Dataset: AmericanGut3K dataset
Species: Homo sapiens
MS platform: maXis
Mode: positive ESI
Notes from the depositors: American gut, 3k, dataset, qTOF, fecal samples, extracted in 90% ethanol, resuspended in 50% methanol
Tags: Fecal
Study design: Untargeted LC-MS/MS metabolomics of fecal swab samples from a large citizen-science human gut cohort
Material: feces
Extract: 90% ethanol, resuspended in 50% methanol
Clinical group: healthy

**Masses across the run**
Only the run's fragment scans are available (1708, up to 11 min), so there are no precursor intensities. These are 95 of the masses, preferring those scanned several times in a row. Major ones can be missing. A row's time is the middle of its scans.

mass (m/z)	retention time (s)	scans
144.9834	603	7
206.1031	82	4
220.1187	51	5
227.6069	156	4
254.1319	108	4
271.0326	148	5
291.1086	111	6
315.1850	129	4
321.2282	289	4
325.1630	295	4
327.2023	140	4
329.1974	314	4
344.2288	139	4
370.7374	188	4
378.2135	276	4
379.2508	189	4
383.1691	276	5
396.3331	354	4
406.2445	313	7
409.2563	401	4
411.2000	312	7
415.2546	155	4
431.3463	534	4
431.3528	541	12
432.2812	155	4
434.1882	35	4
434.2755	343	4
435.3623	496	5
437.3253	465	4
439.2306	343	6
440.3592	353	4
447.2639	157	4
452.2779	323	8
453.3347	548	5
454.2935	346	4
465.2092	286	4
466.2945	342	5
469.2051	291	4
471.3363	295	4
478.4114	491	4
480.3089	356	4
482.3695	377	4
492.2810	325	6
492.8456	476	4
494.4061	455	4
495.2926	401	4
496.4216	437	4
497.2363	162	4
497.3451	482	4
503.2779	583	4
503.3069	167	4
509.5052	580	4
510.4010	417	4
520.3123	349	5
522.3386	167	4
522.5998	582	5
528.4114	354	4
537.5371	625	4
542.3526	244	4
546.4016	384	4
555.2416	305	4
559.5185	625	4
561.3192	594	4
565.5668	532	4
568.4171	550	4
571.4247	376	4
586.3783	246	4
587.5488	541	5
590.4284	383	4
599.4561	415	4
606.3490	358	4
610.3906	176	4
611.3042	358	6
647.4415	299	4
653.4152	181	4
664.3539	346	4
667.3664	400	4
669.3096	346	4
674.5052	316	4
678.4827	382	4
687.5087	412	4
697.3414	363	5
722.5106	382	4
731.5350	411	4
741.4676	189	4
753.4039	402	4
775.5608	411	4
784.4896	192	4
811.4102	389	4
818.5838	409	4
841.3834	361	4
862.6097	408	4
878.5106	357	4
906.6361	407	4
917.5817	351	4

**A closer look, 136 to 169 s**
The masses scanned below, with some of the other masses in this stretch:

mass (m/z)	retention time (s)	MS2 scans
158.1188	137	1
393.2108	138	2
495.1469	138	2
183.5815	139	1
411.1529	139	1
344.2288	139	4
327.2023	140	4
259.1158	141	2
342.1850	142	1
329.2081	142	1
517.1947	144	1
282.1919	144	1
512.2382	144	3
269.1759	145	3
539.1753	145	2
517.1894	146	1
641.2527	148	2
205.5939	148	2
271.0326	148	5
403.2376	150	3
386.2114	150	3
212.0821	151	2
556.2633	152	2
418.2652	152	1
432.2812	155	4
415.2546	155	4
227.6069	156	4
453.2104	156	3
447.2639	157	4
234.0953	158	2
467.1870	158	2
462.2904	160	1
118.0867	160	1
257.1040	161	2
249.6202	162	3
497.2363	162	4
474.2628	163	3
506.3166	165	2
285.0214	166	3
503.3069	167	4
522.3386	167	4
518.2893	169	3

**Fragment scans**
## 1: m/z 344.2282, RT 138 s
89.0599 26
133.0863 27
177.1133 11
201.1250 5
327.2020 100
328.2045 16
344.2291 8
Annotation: C14H30O8, seen as [M+NH4]+; assigned to heptaethylene glycol, OCCOCCOCCOCCOCCOCCOCCO.
Ranked candidates for C14H30O8 [M+NH4]+: heptaethylene glycol, OCCOCCOCCOCCOCCOCCOCCO 97%; something else 3%
Peaks: 89.0599 C4H9O2+ (piece *CCOCCO); 327.2020 C14H31O8+ loss of NH3; 344.2291 C14H34NO8+ (precursor)

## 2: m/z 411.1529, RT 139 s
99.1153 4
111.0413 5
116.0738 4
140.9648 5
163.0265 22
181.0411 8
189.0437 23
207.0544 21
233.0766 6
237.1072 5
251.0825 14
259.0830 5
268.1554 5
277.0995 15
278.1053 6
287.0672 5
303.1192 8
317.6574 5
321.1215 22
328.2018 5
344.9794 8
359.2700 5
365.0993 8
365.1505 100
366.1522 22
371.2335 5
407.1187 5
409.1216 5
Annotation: Best ion formula, uncertain: C22H23N2O6+. This scan alone may not settle the call.
Ranked candidates for C22H22N2O6 [M+H]+: COc1cccc(C2NC(Cc3ccccc3)(C(=O)O)C3C(=O)N(C)C(=O)C23)c1O 12%; CCC1(C(=O)O)NC(c2cccc(OC)c2O)C2C(=O)N(c3ccccc3)C(=O)C21 11%; COc1cccc(C2NC(C)(C(=O)O)C3C(=O)N(Cc4ccccc4)C(=O)C23)c1O 3%; something else 74%
Peaks: 163.0265 C8H5NO3+•; 207.0544 C13H7N2O+; 233.0766 C8H13N2O6+; 251.0825 C15H11N2O2+; 287.0672 C14H11N2O5+; 321.1215 C19H17N2O3+ loss of C3H6O3; 365.0993 C21H17O6+ loss of CH6N2; 365.1505 C21H21N2O4+ loss of CH2O2

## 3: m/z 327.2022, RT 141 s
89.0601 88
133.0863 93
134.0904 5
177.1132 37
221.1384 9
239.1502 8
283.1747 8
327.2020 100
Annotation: Comes out with scan 1, and together they fit one molecule, C14H30O8, as [M+NH4]+ there and [M+H]+ here. C14H30O8, seen as [M+H]+; assigned to heptaethylene glycol, OCCOCCOCCOCCOCCOCCOCCO.
Ranked candidates for C14H30O8 [M+H]+: heptaethylene glycol, OCCOCCOCCOCCOCCOCCOCCO 96%; something else 4%
Peaks: 89.0601 C4H9O2+ (piece *CCOCCO); 221.1384 C10H21O5+ (piece *CCOCCOCCOCCOCCO); 283.1747 C12H27O7+ loss of C2H4O; 327.2020 C14H31O8+ (precursor)

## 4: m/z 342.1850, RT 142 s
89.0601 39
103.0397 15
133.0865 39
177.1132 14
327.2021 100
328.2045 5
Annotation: Probably not a sample metabolite as such: magnesium adduct ion, MgC18H28N3S+.

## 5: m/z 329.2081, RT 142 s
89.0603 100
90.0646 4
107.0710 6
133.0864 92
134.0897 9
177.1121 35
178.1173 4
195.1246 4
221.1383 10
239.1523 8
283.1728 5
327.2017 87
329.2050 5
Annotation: Small ions: 107.0710 C4H11O3+, 89.0603 C4H9O2+. No confident formula. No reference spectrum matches.

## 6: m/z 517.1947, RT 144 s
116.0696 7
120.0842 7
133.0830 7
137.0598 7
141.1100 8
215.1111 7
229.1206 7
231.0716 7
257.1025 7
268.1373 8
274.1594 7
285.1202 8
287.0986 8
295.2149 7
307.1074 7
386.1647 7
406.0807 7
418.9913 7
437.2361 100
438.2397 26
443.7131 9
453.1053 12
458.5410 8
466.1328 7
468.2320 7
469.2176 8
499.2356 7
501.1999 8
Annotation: Losses from the precursor: SO3 to 437.2361. Small ions: 116.0696 C5H10NO2+. No confident formula. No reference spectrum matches.

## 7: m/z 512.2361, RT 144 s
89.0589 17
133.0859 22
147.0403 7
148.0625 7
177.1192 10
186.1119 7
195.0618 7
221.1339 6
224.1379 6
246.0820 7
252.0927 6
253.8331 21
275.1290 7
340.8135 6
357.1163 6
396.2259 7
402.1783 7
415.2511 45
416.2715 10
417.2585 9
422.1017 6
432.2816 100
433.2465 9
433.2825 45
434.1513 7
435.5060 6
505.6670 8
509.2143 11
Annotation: Best ion formula, uncertain: C18H42NO13S+. This scan alone may not settle the call.

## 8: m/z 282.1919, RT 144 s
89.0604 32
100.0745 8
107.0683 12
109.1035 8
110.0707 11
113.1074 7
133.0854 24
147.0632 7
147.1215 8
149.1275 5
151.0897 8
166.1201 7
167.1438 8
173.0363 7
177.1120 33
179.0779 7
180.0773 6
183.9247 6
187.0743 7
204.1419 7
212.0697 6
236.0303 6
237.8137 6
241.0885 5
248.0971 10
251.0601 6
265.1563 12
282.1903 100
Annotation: Best ion formula, uncertain: C12H28NO6+. This scan alone may not settle the call.

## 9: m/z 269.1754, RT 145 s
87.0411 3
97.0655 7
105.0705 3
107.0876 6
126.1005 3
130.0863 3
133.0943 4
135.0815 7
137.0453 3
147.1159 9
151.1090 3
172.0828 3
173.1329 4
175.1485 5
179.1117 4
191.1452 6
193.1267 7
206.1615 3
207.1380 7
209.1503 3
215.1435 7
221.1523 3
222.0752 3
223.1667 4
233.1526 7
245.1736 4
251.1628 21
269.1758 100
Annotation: Ion formula C15H25O4+; adduct and structure open.

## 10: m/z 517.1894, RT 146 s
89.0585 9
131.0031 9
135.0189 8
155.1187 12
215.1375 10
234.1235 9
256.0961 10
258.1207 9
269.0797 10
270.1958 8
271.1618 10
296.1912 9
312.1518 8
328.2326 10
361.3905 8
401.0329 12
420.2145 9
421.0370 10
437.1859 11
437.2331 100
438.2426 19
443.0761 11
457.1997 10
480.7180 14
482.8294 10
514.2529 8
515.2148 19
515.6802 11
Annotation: Losses from the precursor: SO3 to 437.2331. Small ions: 89.0585 C4H9O2+. No confident formula. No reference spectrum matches.

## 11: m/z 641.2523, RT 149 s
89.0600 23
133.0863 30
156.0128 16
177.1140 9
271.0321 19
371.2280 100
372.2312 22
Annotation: Small ions: 89.0600 C4H9O2+. No confident formula. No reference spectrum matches.

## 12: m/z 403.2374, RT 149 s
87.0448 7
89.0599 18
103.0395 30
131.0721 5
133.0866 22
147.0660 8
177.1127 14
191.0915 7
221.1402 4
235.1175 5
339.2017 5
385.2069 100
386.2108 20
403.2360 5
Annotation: Probably not a sample metabolite as such: magnesium adduct ion, MgC14H36N4O6Na+.

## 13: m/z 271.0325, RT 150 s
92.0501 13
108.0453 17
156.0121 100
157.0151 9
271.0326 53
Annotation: Putatively sulfamethizole (C9H10N4O2S2, [M+H]+): Cc1nnc(NS(=O)(=O)c2ccc(N)cc2)s1.
Peaks: 92.0501 C6H6N+ (piece *c1ccc(N)cc1); 156.0121 C6H6NO2S+ (piece *S(=O)(=O)c1ccc(N)cc1); 271.0326 C9H11N4O2S2+ (precursor)

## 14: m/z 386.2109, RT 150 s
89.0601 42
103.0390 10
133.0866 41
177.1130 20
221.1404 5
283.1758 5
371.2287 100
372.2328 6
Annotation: Probably not a sample metabolite as such: magnesium adduct ion, MgC13H34N2O9+. This scan alone may not settle the call.

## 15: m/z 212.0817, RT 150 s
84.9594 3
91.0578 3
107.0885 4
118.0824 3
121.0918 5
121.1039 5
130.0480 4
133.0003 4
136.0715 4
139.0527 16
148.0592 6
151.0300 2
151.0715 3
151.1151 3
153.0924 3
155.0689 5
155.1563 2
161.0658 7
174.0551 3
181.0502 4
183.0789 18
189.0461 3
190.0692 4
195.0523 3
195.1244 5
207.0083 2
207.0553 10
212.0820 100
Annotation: Best ion formula, uncertain: C12H10N3O+.

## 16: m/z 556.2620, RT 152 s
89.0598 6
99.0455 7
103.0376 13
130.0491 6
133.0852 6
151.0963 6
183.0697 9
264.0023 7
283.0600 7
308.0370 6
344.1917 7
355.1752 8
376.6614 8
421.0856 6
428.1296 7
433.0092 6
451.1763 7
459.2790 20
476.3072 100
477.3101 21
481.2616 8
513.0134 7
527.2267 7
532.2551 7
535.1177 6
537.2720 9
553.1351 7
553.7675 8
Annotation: Small ions: 130.0491 C5H8NO3+, 89.0598 C4H9O2+. No confident formula. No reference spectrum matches.

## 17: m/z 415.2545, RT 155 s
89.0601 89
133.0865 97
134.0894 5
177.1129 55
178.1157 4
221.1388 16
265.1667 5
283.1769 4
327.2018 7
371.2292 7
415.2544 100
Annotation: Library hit: Nonaethylene glycol; C18H38O10; [M+H]+; O(CCO)CCOCCOCCOCCOCCOCCOCCOCCO.
Peaks: 89.0601 C4H9O2+ (piece *CCOCCO); 221.1388 C10H21O5+ (piece *CCOCCOCCOCCOCCO); 327.2018 C14H31O8+ (piece *OCCOCCOCCOCCOCCOCCOCCO); 415.2544 C18H39O10+ (precursor)

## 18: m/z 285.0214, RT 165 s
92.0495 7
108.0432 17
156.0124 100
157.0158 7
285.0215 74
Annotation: Level 2: Sulfachloropyridazine | C10H9ClN4O2S | [M+H]+ | Nc1ccc(S(=O)(=O)Nc2ccc(Cl)nn2)cc1 The spectrum does not separate it from Sulfaclozine (Nc1ccc(S(=O)(=O)Nc2cncc(Cl)n2)cc1).
Peaks: 92.0495 C6H6N+; 285.0215 C10H10ClN4O2S+ (precursor)

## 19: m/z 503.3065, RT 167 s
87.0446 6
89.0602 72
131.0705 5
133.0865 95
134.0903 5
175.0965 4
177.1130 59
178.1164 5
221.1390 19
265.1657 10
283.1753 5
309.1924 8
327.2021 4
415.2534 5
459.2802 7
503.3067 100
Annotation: Neutral formula C22H46O12 ([M+H]+); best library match undecaethylene glycol, SMILES OCCOCCOCCOCCOCCOCCOCCOCCOCCOCCOCCO.
Peaks: 87.0446 C4H7O2+; 89.0602 C4H9O2+ (piece *CCOCCO); 131.0705 C6H11O3+; 175.0965 C8H15O4+; 221.1390 C10H21O5+ (piece *CCOCCOCCOCCOCCO); 265.1657 C12H25O6+ (piece *CCOCCOCCOCCOCCOCCO); 283.1753 C12H27O7+ (piece *OCCOCCOCCOCCOCCOCCO); 327.2021 C14H31O8+ (piece *OCCOCCOCCOCCOCCOCCOCCO); 503.3067 C22H47O12+ (precursor)

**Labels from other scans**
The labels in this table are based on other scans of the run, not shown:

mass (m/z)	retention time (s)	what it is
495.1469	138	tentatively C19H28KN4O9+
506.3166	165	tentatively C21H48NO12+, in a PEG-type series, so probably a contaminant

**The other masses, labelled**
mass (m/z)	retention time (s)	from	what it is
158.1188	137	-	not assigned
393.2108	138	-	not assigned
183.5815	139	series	likely an ethoxylated polymer, one of a series with steps of C2H4O
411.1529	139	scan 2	tentatively C22H23N2O6+
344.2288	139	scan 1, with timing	probably [M+NH4]+ of the molecule that gives 327.2023 (heptaethylene glycol), usually a lab contaminant
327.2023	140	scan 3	heptaethylene glycol, C14H30O8 [M+H]+, usually a lab contaminant
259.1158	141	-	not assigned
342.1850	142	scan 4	probably a magnesium adduct ion, in a PEG-type series, so probably a contaminant
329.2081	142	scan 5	not assigned
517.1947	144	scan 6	not assigned
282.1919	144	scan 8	tentatively C12H28NO6+
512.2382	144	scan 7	tentatively C18H42NO13S+
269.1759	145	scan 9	probably C15H25O4+
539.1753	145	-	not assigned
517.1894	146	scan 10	not assigned
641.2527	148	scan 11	not assigned
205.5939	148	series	likely an ethoxylated polymer, one of a series with steps of C2H4O
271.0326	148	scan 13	putatively sulfamethizole, C9H10N4O2S2 [M+H]+, often an added standard
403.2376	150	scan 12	probably a magnesium adduct ion
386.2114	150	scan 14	probably a magnesium adduct ion, in a PEG-type series, so probably a contaminant
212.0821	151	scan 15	tentatively C12H10N3O+
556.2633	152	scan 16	not assigned
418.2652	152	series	likely an ethoxylated polymer, one of a series with steps of C2H4O
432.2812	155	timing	probably [M+NH4]+ of the molecule that gives 415.2546 (putatively Nonaethylene glycol), usually a lab contaminant
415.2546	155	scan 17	putatively Nonaethylene glycol, C18H38O10 [M+H]+, usually a lab contaminant
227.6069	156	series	likely an ethoxylated polymer, one of a series with steps of C2H4O
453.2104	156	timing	probably [M+K]+ of the molecule that gives 415.2546 (putatively Nonaethylene glycol), usually a lab contaminant
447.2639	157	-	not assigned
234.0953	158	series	likely an ethoxylated polymer, one of a series with steps of C2H4O
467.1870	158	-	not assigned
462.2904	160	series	likely an ethoxylated polymer, one of a series with steps of C2H4O
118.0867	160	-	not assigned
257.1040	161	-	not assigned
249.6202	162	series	likely an ethoxylated polymer, one of a series with steps of C2H4O
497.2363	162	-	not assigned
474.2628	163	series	likely an ethoxylated polymer, one of a series with steps of C2H4O
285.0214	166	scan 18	putatively Sulfachloropyridazine or an isomer, C10H9ClN4O2S [M+H]+, often an added standard
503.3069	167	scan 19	putatively undecaethylene glycol, C22H46O12 [M+H]+, usually a lab contaminant
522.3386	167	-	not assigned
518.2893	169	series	likely an ethoxylated polymer, one of a series with steps of C2H4O

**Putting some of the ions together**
- At 140 s, 2 masses probably come from one molecule, heptaethylene glycol (C14H30O8), usually a lab contaminant: 327.2023 [M+H]+ and 344.2288 [M+NH4]+.
- At 155 s, 3 masses probably come from one molecule, putatively Nonaethylene glycol (C18H38O10), usually a lab contaminant: 415.2546 [M+H]+, 432.2812 [M+NH4]+ and 453.2104 [M+K]+.